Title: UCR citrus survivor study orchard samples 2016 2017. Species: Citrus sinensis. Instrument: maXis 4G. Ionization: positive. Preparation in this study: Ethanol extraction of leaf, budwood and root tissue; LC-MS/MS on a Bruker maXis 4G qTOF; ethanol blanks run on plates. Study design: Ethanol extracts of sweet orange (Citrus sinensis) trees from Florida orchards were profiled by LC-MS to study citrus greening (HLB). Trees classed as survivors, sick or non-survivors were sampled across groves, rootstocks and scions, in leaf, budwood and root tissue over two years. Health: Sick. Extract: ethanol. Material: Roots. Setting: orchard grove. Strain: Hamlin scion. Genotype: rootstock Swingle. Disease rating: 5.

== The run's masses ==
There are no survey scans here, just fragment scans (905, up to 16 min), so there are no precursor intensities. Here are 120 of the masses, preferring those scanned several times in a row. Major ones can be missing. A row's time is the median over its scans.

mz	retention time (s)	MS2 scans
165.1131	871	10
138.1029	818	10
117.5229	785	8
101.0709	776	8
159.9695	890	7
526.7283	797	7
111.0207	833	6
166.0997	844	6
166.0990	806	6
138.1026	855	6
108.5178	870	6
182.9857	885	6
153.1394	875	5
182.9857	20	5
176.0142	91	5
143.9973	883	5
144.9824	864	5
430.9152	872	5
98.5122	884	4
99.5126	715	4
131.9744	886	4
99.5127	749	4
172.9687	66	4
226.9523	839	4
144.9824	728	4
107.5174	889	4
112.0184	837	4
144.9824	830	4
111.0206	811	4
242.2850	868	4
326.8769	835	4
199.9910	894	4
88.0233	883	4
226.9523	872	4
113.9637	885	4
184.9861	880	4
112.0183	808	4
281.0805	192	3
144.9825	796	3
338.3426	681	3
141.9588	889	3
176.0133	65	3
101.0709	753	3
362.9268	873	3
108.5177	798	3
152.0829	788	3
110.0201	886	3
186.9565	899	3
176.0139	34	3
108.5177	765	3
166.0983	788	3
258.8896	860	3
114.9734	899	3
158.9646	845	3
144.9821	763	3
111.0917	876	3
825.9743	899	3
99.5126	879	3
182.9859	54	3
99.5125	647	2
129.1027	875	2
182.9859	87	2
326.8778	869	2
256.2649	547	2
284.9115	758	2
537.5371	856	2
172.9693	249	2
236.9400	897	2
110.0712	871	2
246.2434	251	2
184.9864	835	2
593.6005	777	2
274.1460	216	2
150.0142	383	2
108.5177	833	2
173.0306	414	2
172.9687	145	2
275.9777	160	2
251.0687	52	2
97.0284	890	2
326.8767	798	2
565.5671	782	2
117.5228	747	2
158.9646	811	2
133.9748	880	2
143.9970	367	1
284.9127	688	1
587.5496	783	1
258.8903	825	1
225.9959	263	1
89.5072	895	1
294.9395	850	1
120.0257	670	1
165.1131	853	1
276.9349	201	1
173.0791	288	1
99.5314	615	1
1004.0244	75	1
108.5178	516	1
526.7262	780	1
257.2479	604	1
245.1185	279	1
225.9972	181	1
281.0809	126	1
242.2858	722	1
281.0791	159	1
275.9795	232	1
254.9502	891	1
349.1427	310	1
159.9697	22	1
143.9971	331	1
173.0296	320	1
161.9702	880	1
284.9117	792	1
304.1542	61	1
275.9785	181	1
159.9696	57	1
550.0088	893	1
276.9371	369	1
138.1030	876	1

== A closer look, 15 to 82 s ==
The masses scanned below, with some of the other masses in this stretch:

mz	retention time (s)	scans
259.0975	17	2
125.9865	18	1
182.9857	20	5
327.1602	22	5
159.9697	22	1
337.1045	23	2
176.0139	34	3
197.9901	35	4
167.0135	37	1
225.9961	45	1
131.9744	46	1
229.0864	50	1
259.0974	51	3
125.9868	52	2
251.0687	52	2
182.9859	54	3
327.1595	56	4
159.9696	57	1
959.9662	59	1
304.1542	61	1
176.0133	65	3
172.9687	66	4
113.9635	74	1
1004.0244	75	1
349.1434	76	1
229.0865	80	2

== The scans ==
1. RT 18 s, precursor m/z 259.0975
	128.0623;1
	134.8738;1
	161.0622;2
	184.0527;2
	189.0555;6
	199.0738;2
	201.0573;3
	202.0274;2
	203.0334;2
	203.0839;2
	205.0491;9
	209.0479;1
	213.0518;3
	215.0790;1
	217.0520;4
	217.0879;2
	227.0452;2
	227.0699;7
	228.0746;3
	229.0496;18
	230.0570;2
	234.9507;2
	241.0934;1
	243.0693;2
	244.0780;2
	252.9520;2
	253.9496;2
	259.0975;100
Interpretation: Likely formula C15H14O4 ([M+H]+, ion C15H15O4+).
Chance of each structure for C15H14O4 [M+H]+: Xanthoxyletin, COc1c2c(cc3oc(=O)ccc13)OC(C)(C)C=C2 (0.24); 5-Methoxyseselin, COc1cc2c(c3oc(=O)ccc13)C=CC(C)(C)O2 (0.07); none of these (0.69)
Annotated peaks: m/z 189.0555 C11H9O3+; m/z 199.0738 C13H11O2+; m/z 203.0334 C11H7O4+; m/z 205.0491 C11H9O4+; m/z 227.0699 C14H11O3+; m/z 229.0496 C13H9O4+; m/z 259.0975 precursor

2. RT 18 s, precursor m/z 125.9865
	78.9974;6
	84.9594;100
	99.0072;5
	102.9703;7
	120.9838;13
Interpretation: Reads as inorganic or metal-containing ion.

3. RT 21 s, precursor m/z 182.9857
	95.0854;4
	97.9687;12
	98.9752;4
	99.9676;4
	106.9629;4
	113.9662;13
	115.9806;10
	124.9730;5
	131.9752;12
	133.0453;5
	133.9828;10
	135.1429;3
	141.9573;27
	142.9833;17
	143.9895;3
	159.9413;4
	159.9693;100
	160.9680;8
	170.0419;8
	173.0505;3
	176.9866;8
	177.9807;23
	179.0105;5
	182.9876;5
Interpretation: Reads as inorganic or metal-containing ion.

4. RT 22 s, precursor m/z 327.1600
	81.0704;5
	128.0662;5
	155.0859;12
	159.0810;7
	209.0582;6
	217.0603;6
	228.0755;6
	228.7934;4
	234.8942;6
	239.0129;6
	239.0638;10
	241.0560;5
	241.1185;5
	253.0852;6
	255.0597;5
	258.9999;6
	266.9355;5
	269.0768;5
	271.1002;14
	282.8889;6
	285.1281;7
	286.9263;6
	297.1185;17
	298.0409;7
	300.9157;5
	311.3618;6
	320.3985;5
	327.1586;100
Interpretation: Best ion formula, uncertain: C20H23O4+.

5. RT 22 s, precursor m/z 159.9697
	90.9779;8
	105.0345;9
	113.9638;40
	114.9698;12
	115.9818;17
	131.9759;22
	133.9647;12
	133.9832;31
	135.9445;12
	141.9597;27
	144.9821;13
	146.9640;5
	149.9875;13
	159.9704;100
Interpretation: Losses from the precursor: H2O to 141.9597, CH2O2 to 113.9638.

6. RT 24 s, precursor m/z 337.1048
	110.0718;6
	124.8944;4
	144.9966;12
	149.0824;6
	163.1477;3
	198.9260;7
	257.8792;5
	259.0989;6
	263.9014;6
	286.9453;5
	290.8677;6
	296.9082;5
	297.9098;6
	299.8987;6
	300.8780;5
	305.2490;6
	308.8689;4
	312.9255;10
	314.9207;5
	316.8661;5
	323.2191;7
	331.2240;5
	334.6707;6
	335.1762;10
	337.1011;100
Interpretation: Best ion formula, uncertain: C18H18NaO5+. Another ion of the same compound would help confirm this.

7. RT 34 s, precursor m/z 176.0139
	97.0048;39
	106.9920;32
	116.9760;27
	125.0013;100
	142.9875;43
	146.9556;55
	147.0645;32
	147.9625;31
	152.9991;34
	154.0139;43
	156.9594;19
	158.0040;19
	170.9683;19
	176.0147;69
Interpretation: Losses from the precursor: H2O to 158.0040.

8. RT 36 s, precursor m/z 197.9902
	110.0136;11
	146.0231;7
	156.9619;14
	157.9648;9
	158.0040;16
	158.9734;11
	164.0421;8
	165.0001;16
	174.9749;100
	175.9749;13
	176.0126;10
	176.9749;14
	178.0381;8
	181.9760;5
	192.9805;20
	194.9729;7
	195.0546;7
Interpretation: Reads as inorganic or metal-containing ion. This scan alone may not settle the call.

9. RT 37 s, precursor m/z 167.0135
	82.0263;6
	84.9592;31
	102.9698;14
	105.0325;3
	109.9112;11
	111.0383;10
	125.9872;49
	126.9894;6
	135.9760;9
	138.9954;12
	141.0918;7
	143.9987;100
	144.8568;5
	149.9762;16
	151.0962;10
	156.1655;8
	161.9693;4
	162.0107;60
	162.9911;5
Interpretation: Likely calcium adduct ion: CaC5H7N2O2+.

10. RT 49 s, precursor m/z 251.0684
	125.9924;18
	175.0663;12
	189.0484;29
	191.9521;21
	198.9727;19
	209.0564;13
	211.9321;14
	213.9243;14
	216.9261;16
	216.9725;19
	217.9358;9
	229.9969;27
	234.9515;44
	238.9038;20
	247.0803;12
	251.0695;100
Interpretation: Ion formula C14H12NaO3+; adduct and structure open. Another ion of the same compound would help confirm this. Some main peaks are unassigned, so the spectrum may be mixed.

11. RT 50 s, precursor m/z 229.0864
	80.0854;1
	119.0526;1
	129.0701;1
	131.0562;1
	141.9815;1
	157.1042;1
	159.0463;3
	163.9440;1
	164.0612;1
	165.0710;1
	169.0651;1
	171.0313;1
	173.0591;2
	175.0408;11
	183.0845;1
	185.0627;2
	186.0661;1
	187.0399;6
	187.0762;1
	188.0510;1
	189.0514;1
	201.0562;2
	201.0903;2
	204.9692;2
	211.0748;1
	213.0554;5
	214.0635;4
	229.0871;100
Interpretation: Likely formula C14H12O3 ([M+H]+, ion C14H13O3+).
Chance of each structure for C14H12O3 [M+H]+: Seselin, CC1(C)C=Cc2c(ccc3ccc(=O)oc23)O1 (0.18); Xanthyletin, CC1(C)C=Cc2cc3ccc(=O)oc3cc2O1 (0.11); none of these (0.71)
Annotated peaks: m/z 129.0701 C10H9+; m/z 165.0710 C13H9+; m/z 169.0651 C12H9O+; m/z 173.0591 C11H9O2+; m/z 187.0399 C11H7O3+; m/z 187.0762 C12H11O2+; m/z 201.0903 C13H13O2+; m/z 211.0748 C14H11O2+; m/z 213.0554 C13H9O3+; m/z 229.0871 precursor

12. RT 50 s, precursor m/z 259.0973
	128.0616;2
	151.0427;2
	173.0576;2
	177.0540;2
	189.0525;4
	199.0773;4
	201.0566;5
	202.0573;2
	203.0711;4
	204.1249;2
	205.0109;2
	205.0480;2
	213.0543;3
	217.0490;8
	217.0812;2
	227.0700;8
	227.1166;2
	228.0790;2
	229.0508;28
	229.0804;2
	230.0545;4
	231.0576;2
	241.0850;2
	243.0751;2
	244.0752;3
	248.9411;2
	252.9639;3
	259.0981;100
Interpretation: Likely formula C15H14O4 ([M+H]+, ion C15H15O4+).
Chance of each structure for C15H14O4 [M+H]+: Xanthoxyletin, COc1c2c(cc3oc(=O)ccc13)OC(C)(C)C=C2 (0.24); 5-Methoxyseselin, COc1cc2c(c3oc(=O)ccc13)C=CC(C)(C)O2 (0.07); none of these (0.69)
Annotated peaks: m/z 177.0540 C10H9O3+; m/z 203.0711 C12H11O3+; m/z 205.0480 C11H9O4+; m/z 213.0543 C13H9O3+; m/z 217.0490 C12H9O4+; m/z 227.0700 C14H11O3+; m/z 229.0508 C13H9O4+; m/z 241.0850 C15H13O3+; m/z 259.0981 precursor

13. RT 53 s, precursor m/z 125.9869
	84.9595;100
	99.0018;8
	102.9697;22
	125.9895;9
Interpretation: Likely calcium adduct ion: CaC3H4NO2+. This scan alone may not settle the call.

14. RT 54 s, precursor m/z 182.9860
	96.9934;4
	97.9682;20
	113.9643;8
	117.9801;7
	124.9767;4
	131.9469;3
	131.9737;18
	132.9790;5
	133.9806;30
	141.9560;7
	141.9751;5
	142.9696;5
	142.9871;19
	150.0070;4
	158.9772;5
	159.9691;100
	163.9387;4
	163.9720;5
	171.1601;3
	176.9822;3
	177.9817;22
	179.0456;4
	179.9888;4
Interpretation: Reads as inorganic or metal-containing ion.

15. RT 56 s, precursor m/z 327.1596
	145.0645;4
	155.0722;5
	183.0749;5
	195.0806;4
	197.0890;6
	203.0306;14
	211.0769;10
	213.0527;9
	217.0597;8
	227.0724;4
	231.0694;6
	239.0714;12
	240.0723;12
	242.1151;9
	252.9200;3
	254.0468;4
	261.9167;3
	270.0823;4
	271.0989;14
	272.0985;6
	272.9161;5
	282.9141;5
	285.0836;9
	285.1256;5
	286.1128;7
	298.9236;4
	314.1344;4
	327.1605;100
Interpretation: Best ion formula, uncertain: C20H23O4+.

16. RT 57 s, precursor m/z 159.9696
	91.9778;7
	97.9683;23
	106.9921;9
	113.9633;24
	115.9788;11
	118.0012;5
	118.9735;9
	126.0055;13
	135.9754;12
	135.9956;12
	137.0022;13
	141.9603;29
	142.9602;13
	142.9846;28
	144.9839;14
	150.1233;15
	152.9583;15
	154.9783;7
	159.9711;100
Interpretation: Reads as inorganic or metal-containing ion. This scan alone may not settle the call.

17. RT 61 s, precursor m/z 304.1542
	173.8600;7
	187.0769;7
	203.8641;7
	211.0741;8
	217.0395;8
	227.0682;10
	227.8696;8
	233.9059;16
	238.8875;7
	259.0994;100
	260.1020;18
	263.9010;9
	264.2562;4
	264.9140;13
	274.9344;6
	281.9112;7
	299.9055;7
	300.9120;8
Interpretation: Best ion formula, uncertain: C17H22NO4+. This scan alone may not settle the call. Some main peaks are unassigned, so the spectrum may be mixed.

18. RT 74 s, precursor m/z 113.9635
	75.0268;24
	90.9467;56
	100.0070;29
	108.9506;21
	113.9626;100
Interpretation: Likely iron adduct ion: FeC2H4NO+. This scan alone may not settle the call.

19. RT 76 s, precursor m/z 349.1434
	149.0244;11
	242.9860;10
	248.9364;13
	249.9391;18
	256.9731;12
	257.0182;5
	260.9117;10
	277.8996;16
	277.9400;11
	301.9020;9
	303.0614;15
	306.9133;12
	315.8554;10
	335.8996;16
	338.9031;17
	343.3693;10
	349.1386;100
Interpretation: Best ion formula, uncertain: C20H22NaO4+. Another ion of the same compound would help confirm this. Some main peaks are unassigned, so the spectrum may be mixed.

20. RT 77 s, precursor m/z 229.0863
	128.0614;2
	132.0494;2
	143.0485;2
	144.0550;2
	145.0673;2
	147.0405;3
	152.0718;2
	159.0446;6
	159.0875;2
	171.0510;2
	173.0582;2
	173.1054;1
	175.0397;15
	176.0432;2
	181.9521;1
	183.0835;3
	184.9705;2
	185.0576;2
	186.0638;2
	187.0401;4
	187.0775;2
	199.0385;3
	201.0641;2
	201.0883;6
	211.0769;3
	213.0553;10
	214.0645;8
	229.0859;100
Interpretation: Ion formula C14H13O3+; adduct and structure open. This scan alone may not settle the call.
Chance of each structure for C14H12O3 [M+H]+: Seselin, CC1(C)C=Cc2c(ccc3ccc(=O)oc23)O1 (0.21); 2-prop-1-en-2-yl-2,3-dihydrofuro[2,3-g]chromen-6-one, C=C(C)C1Cc2cc3oc(=O)ccc3cc2O1 (0.10); angenomalin, C=C(C)C1Cc2c(ccc3ccc(=O)oc23)O1 (0.04); none of these (0.65)
Annotated peaks: m/z 143.0485 C10H7O+; m/z 159.0446 C10H7O2+; m/z 173.0582 C11H9O2+; m/z 175.0397 C10H7O3+; m/z 187.0401 C11H7O3+; m/z 199.0385 C12H7O3+; m/z 211.0769 C14H11O2+; m/z 213.0553 C13H9O3+; m/z 229.0859 precursor

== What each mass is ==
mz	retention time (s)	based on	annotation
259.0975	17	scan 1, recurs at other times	probably C15H14O4 [M+H]+ (perhaps background, or a peak's tail)
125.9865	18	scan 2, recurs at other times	probably an inorganic or metal-containing ion (perhaps background, or a peak's tail)
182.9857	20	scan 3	probably an inorganic or metal-containing ion
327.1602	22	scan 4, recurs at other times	tentatively C20H23O4+ (perhaps background, or a peak's tail)
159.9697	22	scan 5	unlabelled
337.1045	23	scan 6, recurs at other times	tentatively C18H18NaO5+ (perhaps background, or a peak's tail)
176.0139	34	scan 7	unlabelled
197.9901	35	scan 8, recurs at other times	probably an inorganic or metal-containing ion (perhaps background, or a peak's tail)
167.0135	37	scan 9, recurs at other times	probably a calcium adduct ion (perhaps background, or a peak's tail)
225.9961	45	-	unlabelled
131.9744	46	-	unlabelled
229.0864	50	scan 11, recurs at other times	probably C14H12O3 [M+H]+ (perhaps background, or a peak's tail)
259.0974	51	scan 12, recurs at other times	probably C15H14O4 [M+H]+ (perhaps background, or a peak's tail)
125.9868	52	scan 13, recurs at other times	probably a calcium adduct ion (perhaps background, or a peak's tail)
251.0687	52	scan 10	probably C14H12NaO3+ (the spectrum may be mixed)
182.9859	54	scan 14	probably an inorganic or metal-containing ion
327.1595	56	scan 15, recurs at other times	tentatively C20H23O4+ (perhaps background, or a peak's tail)
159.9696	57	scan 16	probably an inorganic or metal-containing ion
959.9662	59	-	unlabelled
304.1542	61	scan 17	tentatively C17H22NO4+ (the spectrum may be mixed)
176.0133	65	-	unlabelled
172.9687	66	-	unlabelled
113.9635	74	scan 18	probably an iron adduct ion
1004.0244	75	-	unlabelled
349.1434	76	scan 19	tentatively C20H22NaO4+ (the spectrum may be mixed)
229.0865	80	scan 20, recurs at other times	probably C14H13O3+ (perhaps background, or a peak's tail)